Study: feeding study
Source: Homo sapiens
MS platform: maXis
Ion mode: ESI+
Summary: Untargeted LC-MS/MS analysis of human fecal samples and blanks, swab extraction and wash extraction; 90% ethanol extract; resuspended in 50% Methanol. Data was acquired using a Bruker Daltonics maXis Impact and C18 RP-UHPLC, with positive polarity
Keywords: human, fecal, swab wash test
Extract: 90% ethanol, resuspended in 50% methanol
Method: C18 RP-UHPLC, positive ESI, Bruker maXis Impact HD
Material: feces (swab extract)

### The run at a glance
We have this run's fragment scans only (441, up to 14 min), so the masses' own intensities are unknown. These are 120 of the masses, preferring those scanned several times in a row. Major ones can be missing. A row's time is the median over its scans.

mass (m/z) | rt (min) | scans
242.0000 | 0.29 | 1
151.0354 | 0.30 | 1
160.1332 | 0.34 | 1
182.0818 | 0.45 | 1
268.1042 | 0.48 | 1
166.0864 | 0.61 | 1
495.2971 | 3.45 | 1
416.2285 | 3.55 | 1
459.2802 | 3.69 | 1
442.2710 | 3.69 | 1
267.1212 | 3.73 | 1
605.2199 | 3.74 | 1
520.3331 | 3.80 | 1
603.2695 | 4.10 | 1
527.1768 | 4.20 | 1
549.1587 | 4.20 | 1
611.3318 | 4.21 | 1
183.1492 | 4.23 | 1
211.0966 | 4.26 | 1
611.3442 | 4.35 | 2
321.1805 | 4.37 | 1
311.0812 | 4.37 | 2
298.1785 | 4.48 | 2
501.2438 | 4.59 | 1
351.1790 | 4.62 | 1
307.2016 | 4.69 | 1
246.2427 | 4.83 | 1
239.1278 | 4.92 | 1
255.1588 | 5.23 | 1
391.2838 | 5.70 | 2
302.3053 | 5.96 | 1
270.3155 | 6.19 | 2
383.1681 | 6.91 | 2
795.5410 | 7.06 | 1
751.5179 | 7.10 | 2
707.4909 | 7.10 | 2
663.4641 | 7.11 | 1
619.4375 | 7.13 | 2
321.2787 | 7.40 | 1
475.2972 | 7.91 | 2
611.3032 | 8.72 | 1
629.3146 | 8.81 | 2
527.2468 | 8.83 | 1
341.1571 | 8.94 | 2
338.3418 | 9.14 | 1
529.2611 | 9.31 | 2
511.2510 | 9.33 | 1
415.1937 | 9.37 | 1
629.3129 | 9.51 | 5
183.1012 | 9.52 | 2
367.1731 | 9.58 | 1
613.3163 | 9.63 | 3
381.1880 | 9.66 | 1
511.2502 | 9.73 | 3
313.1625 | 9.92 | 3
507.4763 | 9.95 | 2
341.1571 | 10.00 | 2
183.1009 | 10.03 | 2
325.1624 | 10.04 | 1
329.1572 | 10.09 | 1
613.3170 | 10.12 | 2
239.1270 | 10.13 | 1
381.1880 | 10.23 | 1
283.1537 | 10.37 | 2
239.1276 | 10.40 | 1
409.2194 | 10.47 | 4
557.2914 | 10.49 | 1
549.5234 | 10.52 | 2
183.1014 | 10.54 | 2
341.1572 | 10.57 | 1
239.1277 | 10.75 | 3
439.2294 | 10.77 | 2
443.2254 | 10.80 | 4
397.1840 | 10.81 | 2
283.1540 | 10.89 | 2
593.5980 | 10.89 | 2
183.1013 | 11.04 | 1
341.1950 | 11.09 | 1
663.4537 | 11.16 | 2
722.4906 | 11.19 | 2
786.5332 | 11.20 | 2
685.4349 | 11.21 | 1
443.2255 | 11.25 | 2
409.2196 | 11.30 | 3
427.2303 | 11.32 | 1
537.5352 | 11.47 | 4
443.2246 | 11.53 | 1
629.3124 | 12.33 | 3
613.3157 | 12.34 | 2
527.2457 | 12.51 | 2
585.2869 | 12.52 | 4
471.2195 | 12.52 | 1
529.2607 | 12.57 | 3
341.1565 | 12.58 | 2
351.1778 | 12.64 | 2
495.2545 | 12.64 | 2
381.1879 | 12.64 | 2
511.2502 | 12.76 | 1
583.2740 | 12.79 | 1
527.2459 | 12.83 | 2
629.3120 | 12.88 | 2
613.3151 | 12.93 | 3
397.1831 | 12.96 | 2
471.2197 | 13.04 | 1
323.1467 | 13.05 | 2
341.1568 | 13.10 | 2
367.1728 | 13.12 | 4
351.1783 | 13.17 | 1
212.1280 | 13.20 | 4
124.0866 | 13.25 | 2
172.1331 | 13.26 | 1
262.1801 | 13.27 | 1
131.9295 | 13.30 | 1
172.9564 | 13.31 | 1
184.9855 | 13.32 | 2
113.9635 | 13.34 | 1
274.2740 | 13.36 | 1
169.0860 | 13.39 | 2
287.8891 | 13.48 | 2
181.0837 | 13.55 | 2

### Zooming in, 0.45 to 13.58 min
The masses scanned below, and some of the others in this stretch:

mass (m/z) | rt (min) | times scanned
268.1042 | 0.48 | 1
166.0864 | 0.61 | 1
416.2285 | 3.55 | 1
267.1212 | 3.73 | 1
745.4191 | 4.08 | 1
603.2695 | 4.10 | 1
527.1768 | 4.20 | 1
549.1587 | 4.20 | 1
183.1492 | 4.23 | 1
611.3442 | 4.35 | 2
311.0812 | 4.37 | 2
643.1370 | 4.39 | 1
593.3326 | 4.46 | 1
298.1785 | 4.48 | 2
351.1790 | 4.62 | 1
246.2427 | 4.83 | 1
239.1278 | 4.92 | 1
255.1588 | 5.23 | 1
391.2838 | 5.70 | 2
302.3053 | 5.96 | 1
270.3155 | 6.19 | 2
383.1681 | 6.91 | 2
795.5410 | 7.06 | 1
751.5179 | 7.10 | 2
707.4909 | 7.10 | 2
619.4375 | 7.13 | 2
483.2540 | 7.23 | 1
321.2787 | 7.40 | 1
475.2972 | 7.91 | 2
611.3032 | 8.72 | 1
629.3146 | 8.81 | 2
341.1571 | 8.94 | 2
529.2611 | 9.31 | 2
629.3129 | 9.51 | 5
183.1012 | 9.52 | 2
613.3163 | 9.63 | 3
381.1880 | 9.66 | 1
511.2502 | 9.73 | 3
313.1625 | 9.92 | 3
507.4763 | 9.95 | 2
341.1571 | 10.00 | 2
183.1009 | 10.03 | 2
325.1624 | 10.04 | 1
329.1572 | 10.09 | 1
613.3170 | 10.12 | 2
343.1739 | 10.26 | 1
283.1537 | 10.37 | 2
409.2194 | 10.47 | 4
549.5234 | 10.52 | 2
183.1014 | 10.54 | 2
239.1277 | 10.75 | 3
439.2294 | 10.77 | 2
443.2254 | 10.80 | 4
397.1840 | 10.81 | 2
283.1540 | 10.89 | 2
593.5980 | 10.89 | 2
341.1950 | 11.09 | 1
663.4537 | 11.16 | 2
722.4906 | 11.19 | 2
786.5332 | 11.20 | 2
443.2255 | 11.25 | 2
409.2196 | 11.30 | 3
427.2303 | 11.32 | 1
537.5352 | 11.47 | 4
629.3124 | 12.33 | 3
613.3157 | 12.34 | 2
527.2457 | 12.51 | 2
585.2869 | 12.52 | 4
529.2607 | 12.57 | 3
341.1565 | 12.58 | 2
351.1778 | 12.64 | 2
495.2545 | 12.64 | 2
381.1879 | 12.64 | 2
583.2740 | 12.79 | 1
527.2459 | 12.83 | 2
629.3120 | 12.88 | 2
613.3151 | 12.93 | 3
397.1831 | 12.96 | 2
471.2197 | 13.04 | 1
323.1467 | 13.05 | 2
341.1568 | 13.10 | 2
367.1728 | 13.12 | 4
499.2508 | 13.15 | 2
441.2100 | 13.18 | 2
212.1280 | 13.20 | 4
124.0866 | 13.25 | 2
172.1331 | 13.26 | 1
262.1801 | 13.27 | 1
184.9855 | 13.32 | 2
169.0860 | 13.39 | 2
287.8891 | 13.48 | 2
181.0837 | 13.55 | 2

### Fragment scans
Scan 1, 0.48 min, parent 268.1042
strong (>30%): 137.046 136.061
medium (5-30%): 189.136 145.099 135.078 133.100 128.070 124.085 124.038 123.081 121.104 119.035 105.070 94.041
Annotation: Likely Adenosine, Nc1ncnc2c1ncn2C1OC(CO)C(O)C1O (C10H13N5O4, [M+H]+). Estimated probability 0.81. Class: Purine nucleosides.
Possible structures for C10H13N5O4 [M+H]+ (probability): Adenosine, Nc1ncnc2c1ncn2C1OC(CO)C(O)C1O 81% | none of these 19%
Peak formulas, by exact mass: m/z 135.078 C4H11N2O3+ | m/z 128.070 C6H10NO2+ | m/z 124.038 C6H6NO2+

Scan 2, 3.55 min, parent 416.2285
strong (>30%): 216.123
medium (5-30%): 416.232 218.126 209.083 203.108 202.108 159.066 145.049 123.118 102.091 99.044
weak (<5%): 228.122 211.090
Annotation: Ion C20H34NO8+, likely [M+H]+ of C20H33NO8; structure open. Estimated probability 0.96.
Possible structures for C20H33NO8 [M+H]+ (probability): COC(=O)CCC(=O)OCCN1C(C)(C)CC(OC(=O)CCC(=O)O)CC1(C)C (in silico) 17% | none of these 83%
Peak formulas, by exact mass: m/z 416.232 C20H34NO8+ precursor | m/z 228.122 C11H18NO4+ | m/z 216.123 C10H18NO4+ | m/z 203.108 C13H15O2+ | m/z 202.108 C9H16NO4+ | m/z 159.066 C7H11O4+ | m/z 145.049 C6H9O4+ | m/z 123.118 C9H15+ | m/z 102.091 C5H12NO+ | m/z 99.044 C5H7O2+

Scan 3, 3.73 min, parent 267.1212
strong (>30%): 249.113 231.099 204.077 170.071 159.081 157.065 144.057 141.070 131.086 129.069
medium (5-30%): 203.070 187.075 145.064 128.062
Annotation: The ion is C14H19O5+. Estimated probability 1.00.
Peak formulas, by exact mass: m/z 249.113 C14H17O4+ (loss of H2O) | m/z 231.099 C14H15O3+ (loss of 2 H2O) | m/z 203.070 C12H11O3+ | m/z 187.075 C12H11O2+ | m/z 159.081 C11H11O+ | m/z 157.065 C11H9O+ | m/z 145.064 C10H9O+ | m/z 141.070 C11H9+ | m/z 131.086 C10H11+ | m/z 129.069 C10H9+

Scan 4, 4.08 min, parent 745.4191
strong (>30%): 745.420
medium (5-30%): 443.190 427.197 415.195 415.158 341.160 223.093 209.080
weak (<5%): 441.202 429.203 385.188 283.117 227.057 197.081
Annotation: Tentatively HO-PEG16-OH, OCCOCCOCCOCCOCCOCCOCCOCCOCCOCCOCCOCCOCCOCCOCCOCCO (C32H66O17, [M+Na]+). This ion alone may not settle the call. Estimated probability 0.63.
Peak formulas, by exact mass: m/z 745.420 C32H66NaO17+ precursor | m/z 385.188 C19H29O8+ | m/z 227.057 C10H11O6+

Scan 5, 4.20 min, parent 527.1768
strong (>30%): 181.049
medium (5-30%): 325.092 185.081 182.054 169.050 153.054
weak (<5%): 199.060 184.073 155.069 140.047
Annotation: [M+H]+ of C24H30O13; a weak lead is COc1cc(C(=O)OCC2OC(Oc3cc(OC)c(OC)c(OC)c3)C(O)C(O)C2O)cc(OC)c1O or something close to it. Estimated probability 0.53. Class: Tannins.
Possible structures for C24H30O13 [M+H]+ (probability): COc1cc(C(=O)OCC2OC(Oc3cc(OC)c(OC)c(OC)c3)C(O)C(O)C2O)cc(OC)c1O 12% | COc1cc(OC)c(OC2OC(COC(=O)c3cc(OC)c(O)c(OC)c3)C(O)C(O)C2O)c(OC)c1 (in silico) 4% | none of these 84%
Peak formulas, by exact mass: m/z 325.092 C15H17O8+ | m/z 199.060 C9H11O5+ | m/z 185.081 C9H13O4+ | m/z 181.049 C9H9O4+ | m/z 169.050 C8H9O4+ | m/z 155.069 C8H11O3+ | m/z 153.054 C8H9O3+

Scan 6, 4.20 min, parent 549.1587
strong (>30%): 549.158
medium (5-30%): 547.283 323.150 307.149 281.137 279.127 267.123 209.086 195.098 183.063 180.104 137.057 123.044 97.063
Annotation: Appears at about the same time as scan 5, and together they fit one molecule, C24H30O13, as [M+H]+ there and [M+Na]+ here. [M+Na]+ of C24H30O13; a weak lead is COc1cc(C(=O)OCC2OC(Oc3cc(OC)c(OC)c(OC)c3)C(O)C(O)C2O)cc(OC)c1O or something close to it. Estimated probability 0.52. Class: Tannins. This ion alone may not settle the call.

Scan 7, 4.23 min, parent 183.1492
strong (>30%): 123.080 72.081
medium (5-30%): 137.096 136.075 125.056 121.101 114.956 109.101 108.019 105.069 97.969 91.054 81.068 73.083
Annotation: The ion is C10H19N2O+. This scan alone may not settle the call. Estimated probability 0.95.
Peak formulas, by exact mass: m/z 109.101 C8H13+ (loss of C2H6N2O) | m/z 105.069 C8H9+ | m/z 91.054 C7H7+ | m/z 81.068 C6H9+ | m/z 72.081 C4H10N+

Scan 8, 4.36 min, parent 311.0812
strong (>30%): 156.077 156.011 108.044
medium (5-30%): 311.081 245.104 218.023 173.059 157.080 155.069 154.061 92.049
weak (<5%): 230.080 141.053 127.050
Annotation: The ion is C12H15N4O4S+. Estimated probability 1.00. Class: Benzene and substituted derivatives.
Peak formulas, by exact mass: m/z 311.081 C12H15N4O4S+ precursor | m/z 245.104 C12H13N4O2+ (loss of H2O2S) | m/z 218.023 C6H8N3O4S+ (loss of C6H7N) | m/z 156.077 C6H10N3O2+ | m/z 156.011 C6H6NO2S+ | m/z 154.061 C6H8N3O2+ | m/z 108.044 C6H6NO+ | m/z 92.049 C6H6N+

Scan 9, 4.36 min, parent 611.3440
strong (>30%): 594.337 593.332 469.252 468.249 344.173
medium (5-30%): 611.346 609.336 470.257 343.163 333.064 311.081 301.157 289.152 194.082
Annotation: Ion C33H47N4O7+, likely [M+H]+ of C33H46N4O7; structure open. Estimated probability 0.95. Class: Tetrapyrroles and derivatives.
Possible structures for C33H46N4O7 [M+H]+ (probability): CCC1C(C=C2NC(Cc3[nH]c(CC4NC(=O)C(C(C)O)=C4C)c(C)c3CCC(=O)O)=C(CCC(=O)O)C2C)NC(=O)C1C 6% | CC=C1C(O)NC(Cc2[nH]c(C=c3[nH]c(=C(O)C4NC(=O)C(C)C4CC)c(C)c3CCC(=O)O)c(CCC(=O)O)c2C)C1C 6% | none of these 88%
Peak formulas, by exact mass: m/z 611.346 C33H47N4O7+ precursor | m/z 593.332 C33H45N4O6+ (loss of H2O) | m/z 311.081 C20H11N2O2+ | m/z 194.082 C10H12NO3+

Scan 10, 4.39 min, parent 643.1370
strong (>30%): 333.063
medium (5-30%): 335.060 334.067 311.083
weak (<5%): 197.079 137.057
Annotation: The ion is C24H28N8NaO8S2+. Estimated probability 1.00. Class: Benzene and substituted derivatives.

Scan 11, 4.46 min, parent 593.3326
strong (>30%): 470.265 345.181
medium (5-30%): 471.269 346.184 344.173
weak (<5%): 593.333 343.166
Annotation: Ion C33H45N4O6+, likely [M+H]+ of C33H44N4O6; structure open. Estimated probability 0.99. Class: Tetrapyrroles and derivatives.
Possible structures for C33H44N4O6 [M+H]+ (probability): Urobilinogen, CCC1=C(C)C(Cc2[nH]c(Cc3[nH]c(CC4NC(=O)C(C)=C4CC)c(C)c3CCC(=O)O)c(CCC(=O)O)c2C)NC1=O 49% | CCC1=C(C)C(Cc2[nH]c(Cc3[nH]c(CC4NC(=O)C(CC)=C4C)c(C)c3CCC(=O)O)c(CCC(=O)O)c2C)NC1=O 3% | CCC=C(C)C(Cc1[nH]c(C=C2N=C(CC3NC(=O)C(C)=C3CC)C(C)=C2CCC(=O)O)c(CCC(=O)O)c1C)NC=O 3% | none of these 45%

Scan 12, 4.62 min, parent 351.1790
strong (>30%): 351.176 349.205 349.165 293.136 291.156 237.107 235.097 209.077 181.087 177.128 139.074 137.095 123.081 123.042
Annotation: Tentative composition C19H27O6+. Estimated probability 0.51.
Peak formulas, by exact mass: m/z 351.176 C19H27O6+ precursor | m/z 293.136 C16H21O5+ (loss of C3H6O) | m/z 235.097 C13H15O4+ | m/z 177.128 C12H17O+ | m/z 139.074 C8H11O2+

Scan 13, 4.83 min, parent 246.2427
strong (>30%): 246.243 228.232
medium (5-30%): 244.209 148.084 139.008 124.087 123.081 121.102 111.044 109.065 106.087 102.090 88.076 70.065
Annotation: The ion is C14H32NO2+. Estimated probability 0.95. Class: Fatty Acyls.
Peak formulas, by exact mass: m/z 246.243 C14H32NO2+ precursor | m/z 228.232 C14H30NO+ (loss of H2O)

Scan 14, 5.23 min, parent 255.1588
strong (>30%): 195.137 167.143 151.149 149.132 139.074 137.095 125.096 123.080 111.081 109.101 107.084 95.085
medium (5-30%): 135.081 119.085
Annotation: The ion is C14H23O4+. Estimated probability 0.99.
Peak formulas, by exact mass: m/z 195.137 C12H19O2+ (loss of C2H4O2) | m/z 167.143 C11H19O+ (loss of C3H4O3) | m/z 151.149 C11H19+ | m/z 149.132 C11H17+ | m/z 135.081 C9H11O+ | m/z 125.096 C8H13O+ | m/z 119.085 C9H11+ | m/z 111.081 C7H11O+ | m/z 109.101 C8H13+ | m/z 107.084 C8H11+ | m/z 95.085 C7H11+

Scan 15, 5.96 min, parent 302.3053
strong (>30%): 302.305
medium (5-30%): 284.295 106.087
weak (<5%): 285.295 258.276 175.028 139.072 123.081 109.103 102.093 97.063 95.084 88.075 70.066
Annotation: The ion is C18H40NO2+. Estimated probability 1.00.
Peak formulas, by exact mass: m/z 302.305 C18H40NO2+ precursor | m/z 284.295 C18H38NO+ (loss of H2O) | m/z 109.103 C8H13+ | m/z 97.063 C6H9O+ | m/z 95.084 C7H11+

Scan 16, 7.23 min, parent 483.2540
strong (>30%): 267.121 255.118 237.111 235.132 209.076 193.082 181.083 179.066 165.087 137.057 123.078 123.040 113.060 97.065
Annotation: Formula candidates: C23H40NaO9+ 0.10. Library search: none.

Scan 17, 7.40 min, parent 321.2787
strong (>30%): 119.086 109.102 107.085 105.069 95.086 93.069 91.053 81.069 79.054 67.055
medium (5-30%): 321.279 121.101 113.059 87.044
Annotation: The ion is C21H37O2+. Estimated probability 0.99.
Peak formulas, by exact mass: m/z 321.279 C21H37O2+ precursor | m/z 119.086 C9H11+ | m/z 113.059 C6H9O2+ | m/z 109.102 C8H13+ | m/z 107.085 C8H11+ | m/z 105.069 C8H9+ | m/z 95.086 C7H11+ | m/z 93.069 C7H9+ | m/z 91.053 C7H7+ | m/z 87.044 C4H7O2+ | m/z 81.069 C6H9+ | m/z 79.054 C6H7+ | m/z 67.055 C5H7+

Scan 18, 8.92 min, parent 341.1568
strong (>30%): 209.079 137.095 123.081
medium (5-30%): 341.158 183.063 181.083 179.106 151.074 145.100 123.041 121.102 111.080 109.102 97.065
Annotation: Tentative composition C17H25O7+. This scan alone may not settle the call. Estimated probability 0.63.
Peak formulas, by exact mass: m/z 341.158 C17H25O7+ precursor | m/z 179.106 C11H15O2+ | m/z 151.074 C9H11O2+ | m/z 145.100 C11H13+ | m/z 111.080 C7H11O+ | m/z 109.102 C8H13+ | m/z 97.065 C6H9O+

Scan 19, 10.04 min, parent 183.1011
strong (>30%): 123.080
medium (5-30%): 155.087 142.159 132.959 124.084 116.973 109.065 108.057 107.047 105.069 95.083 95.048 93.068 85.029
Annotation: Ion C10H15O3+, likely [M+H]+ of C10H14O3; structure open. Estimated probability 0.72.
Peak formulas, by exact mass: m/z 109.065 C7H9O+ (loss of C3H6O2) | m/z 105.069 C8H9+ (loss of C2H6O3) | m/z 95.048 C6H7O+ (loss of C4H8O2) | m/z 85.029 C4H5O2+ (loss of C6H10O)

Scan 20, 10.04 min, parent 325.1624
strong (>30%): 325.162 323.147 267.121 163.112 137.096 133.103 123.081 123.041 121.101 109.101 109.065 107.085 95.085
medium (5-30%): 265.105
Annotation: Precursor loses C6H10O5 to 163.112. Formula candidates: C17H25O6+ 0.17. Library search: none.

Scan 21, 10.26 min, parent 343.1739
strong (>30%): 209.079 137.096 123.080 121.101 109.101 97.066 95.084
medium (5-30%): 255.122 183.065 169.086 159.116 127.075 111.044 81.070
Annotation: By mass alone: 97.066 C6H9O+. Formula candidates: C15H28NaO7+ 0.12. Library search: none.

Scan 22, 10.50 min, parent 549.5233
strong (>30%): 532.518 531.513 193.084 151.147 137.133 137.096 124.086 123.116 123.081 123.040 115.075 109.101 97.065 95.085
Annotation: Precursor ion composition C36H69O3+; no structure assigned.
Peak formulas, by exact mass: m/z 531.513 C36H67O2+ (loss of H2O) | m/z 151.147 C11H19+ | m/z 137.133 C10H17+ | m/z 123.116 C9H15+ | m/z 115.075 C6H11O2+ | m/z 109.101 C8H13+ | m/z 97.065 C6H9O+ | m/z 95.085 C7H11+

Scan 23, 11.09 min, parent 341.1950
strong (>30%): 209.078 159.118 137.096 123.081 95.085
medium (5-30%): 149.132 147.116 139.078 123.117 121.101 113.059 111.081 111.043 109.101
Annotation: Formula: undetermined. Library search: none.

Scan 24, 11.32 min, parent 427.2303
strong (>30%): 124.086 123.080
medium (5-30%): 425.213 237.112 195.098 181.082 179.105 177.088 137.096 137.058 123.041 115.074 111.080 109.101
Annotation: Tentative composition C20H36NaO8+. The call may need more than this one scan. Estimated probability 0.54.
Peak formulas, by exact mass: m/z 115.074 C6H11O2+ | m/z 111.080 C7H11O+ | m/z 109.101 C8H13+

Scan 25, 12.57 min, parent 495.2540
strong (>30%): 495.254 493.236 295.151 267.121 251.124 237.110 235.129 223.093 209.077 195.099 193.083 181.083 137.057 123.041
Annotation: Formula candidates: C24H40NaO9+ 0.10. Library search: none.

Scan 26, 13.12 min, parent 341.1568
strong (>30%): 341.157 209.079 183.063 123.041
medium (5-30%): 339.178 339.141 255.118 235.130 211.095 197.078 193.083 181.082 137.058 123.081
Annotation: Tentative composition C15H26NaO7+. The call may need more than this one scan. Estimated probability 0.65.

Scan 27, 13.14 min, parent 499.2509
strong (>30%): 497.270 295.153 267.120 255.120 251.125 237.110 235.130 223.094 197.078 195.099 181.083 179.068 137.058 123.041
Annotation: Tentative composition C23H40NaO10+. This scan alone may not settle the call. Estimated probability 0.72.

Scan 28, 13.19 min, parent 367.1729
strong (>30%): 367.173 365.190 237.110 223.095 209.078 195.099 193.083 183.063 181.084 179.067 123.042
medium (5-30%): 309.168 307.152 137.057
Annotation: Tentative composition C17H28NaO7+. The call may need more than this one scan. Estimated probability 0.70.
Peak formulas, by exact mass: m/z 367.173 C17H28NaO7+ precursor | m/z 307.152 C15H24NaO5+ (loss of C2H4O2)

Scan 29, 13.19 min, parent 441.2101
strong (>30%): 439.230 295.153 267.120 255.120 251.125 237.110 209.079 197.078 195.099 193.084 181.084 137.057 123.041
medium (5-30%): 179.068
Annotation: Formula: undetermined. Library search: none.

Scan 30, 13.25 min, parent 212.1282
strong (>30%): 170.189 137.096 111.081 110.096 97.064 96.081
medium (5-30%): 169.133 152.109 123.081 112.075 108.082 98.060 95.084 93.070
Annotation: The ion is C11H18NO3+. This scan alone may not settle the call. Estimated probability 0.97.
Peak formulas, by exact mass: m/z 112.075 C6H10NO+ | m/z 111.081 C7H11O+ | m/z 110.096 C7H12N+ | m/z 108.082 C7H10N+ | m/z 98.060 C5H8NO+ | m/z 97.064 C6H9O+ | m/z 96.081 C6H10N+ | m/z 95.084 C7H11+ | m/z 93.070 C7H9+

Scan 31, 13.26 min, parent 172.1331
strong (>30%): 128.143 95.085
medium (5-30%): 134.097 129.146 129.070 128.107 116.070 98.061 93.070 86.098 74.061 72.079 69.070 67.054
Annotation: The ion is C9H18NO2+. Estimated probability 0.98.
Peak formulas, by exact mass: m/z 128.143 C8H18N+ (loss of CO2) | m/z 128.107 C7H14NO+ (loss of C2H4O) | m/z 116.070 C5H10NO2+ (loss of C4H8) | m/z 98.061 C5H8NO+ (loss of C4H10O) | m/z 95.085 C7H11+ (loss of C2H7NO2) | m/z 93.070 C7H9+ | m/z 86.098 C5H12N+ (loss of C4H6O2) | m/z 74.061 C3H8NO+ (loss of C6H10O) | m/z 69.070 C5H9+ | m/z 67.054 C5H7+

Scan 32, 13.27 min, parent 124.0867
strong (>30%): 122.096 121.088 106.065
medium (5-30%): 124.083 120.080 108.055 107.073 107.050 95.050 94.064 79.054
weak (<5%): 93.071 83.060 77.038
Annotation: Tentative composition C6H10N3+. This scan alone may not settle the call. Much of the strong signal is not assigned to this ion.

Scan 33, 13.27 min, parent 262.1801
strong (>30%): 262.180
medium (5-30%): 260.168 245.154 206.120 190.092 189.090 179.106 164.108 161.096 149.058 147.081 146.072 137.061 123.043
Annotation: The ion is C16H24NO2+. Estimated probability 0.92.
Peak formulas, by exact mass: m/z 262.180 C16H24NO2+ precursor | m/z 245.154 C16H21O2+ (loss of NH3) | m/z 206.120 C12H16NO2+ (loss of C4H8) | m/z 189.090 C12H13O2+ (loss of C4H11N) | m/z 179.106 C11H15O2+ (loss of C5H9N) | m/z 164.108 C10H14NO+ (loss of C6H10O) | m/z 161.096 C11H13O+ | m/z 147.081 C10H11O+

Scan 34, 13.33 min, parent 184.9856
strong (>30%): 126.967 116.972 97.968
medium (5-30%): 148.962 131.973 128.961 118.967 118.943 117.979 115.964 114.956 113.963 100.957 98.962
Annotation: Reads as inorganic or metal-containing ion. Estimated probability 0.80.

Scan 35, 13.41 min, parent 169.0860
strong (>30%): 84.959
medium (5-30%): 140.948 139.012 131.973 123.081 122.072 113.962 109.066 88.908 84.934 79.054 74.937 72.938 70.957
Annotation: Tentative composition C9H13O3+. The call may need more than this one scan. Much of the strong signal is not assigned to this ion.

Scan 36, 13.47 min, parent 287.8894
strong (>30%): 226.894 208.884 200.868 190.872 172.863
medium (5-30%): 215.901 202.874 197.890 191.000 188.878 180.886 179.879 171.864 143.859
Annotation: Reads as inorganic or metal-containing ion. Estimated probability 0.80.

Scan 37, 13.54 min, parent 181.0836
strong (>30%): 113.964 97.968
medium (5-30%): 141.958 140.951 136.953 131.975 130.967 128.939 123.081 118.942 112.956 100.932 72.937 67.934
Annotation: Reads as inorganic or metal-containing ion. Estimated probability 0.80.

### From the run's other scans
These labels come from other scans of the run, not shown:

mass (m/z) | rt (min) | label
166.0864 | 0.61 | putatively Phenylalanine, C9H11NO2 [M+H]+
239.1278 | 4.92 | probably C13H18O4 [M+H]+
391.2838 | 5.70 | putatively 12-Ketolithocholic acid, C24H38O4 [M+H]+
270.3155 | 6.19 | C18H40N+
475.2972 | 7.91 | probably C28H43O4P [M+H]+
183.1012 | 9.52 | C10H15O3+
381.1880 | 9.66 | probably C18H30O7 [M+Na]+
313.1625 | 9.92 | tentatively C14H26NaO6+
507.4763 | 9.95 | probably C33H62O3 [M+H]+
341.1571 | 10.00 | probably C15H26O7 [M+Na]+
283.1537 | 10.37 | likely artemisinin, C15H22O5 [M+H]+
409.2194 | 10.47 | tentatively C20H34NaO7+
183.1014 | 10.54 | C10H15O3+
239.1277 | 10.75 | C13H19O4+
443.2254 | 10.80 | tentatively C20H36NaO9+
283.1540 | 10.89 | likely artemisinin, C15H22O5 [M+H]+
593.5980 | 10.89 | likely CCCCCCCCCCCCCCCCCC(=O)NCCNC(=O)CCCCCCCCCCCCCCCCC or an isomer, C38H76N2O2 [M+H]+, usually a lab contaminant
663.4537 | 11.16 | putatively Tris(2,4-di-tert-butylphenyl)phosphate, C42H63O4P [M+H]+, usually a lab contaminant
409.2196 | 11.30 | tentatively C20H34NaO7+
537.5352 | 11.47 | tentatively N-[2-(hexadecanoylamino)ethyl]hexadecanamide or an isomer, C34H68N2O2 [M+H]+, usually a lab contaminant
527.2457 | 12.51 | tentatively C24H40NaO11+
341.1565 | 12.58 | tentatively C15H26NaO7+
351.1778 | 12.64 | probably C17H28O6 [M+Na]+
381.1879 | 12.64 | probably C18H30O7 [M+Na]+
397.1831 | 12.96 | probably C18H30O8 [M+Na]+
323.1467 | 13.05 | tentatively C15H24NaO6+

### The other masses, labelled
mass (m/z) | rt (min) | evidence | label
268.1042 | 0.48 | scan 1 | likely Adenosine, C10H13N5O4 [M+H]+
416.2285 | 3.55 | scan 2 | probably C20H33NO8 [M+H]+
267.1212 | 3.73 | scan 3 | C14H19O5+
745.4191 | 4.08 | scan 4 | tentatively HO-PEG16-OH, C32H66O17 [M+Na]+, usually a lab contaminant
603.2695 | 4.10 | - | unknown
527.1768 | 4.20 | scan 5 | tentatively COc1cc(C(=O)OCC2OC(Oc3cc(OC)c(OC)c(OC)c3)C(O)C(O)C2O)cc(OC)c1O or an isomer, C24H30O13 [M+H]+
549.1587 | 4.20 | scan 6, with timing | probably [M+Na]+ of the molecule that gives 527.1768 (C24H30O13)
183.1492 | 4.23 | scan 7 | probably C10H19N2O+
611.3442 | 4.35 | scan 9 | probably C33H46N4O7 [M+H]+
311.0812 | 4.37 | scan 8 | C12H15N4O4S+
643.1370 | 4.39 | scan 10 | C24H28N8NaO8S2+
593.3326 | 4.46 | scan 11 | probably C33H44N4O6 [M+H]+
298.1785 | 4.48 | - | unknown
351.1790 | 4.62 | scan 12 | tentatively C19H27O6+
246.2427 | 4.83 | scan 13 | C14H32NO2+
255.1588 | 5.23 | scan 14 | C14H23O4+
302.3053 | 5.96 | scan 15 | C18H40NO2+
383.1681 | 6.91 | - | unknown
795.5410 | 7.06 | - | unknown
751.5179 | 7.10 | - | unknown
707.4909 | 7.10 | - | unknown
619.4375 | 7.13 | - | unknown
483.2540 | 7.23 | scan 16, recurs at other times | unknown (perhaps background, or a peak's tail)
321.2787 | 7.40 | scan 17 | C21H37O2+
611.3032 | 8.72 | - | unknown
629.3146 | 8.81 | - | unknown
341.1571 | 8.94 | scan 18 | tentatively C17H25O7+
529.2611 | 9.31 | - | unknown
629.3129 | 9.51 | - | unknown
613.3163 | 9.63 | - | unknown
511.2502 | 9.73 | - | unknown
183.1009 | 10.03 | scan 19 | probably C10H14O3 [M+H]+
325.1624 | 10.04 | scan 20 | unknown
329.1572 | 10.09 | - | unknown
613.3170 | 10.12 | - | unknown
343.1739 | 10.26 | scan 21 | unknown
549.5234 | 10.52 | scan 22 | C36H69O3+
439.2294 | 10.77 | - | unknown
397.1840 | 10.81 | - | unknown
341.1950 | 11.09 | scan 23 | unknown
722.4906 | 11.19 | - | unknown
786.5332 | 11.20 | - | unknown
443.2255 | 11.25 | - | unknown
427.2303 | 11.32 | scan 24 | tentatively C20H36NaO8+
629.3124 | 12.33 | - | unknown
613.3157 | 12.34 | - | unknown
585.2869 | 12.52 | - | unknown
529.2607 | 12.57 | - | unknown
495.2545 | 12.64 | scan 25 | unknown
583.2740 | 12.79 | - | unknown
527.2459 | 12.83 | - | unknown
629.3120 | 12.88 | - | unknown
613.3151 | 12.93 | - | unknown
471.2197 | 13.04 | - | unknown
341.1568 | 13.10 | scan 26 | tentatively C15H26NaO7+
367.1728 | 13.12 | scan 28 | tentatively C17H28NaO7+
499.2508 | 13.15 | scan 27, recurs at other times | tentatively C23H40NaO10+ (perhaps background, or a peak's tail)
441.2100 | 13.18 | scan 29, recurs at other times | unknown (perhaps background, or a peak's tail)
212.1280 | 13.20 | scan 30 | probably C11H18NO3+
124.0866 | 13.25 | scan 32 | tentatively C6H10N3+ (the spectrum may be mixed)
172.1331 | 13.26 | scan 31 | C9H18NO2+
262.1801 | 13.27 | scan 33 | C16H24NO2+
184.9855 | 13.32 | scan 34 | probably an inorganic or metal-containing ion
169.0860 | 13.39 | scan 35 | tentatively C9H13O3+ (the spectrum may be mixed)
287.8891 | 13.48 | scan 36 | probably an inorganic or metal-containing ion
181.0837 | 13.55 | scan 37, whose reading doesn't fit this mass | unknown

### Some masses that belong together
- At 4.20 min, 2 masses probably come from one molecule, tentatively COc1cc(C(=O)OCC2OC(Oc3cc(OC)c(OC)c(OC)c3)C(O)C(O)C2O)cc(OC)c1O or an isomer (C24H30O13): 527.1768 [M+H]+ and 549.1587 [M+Na]+.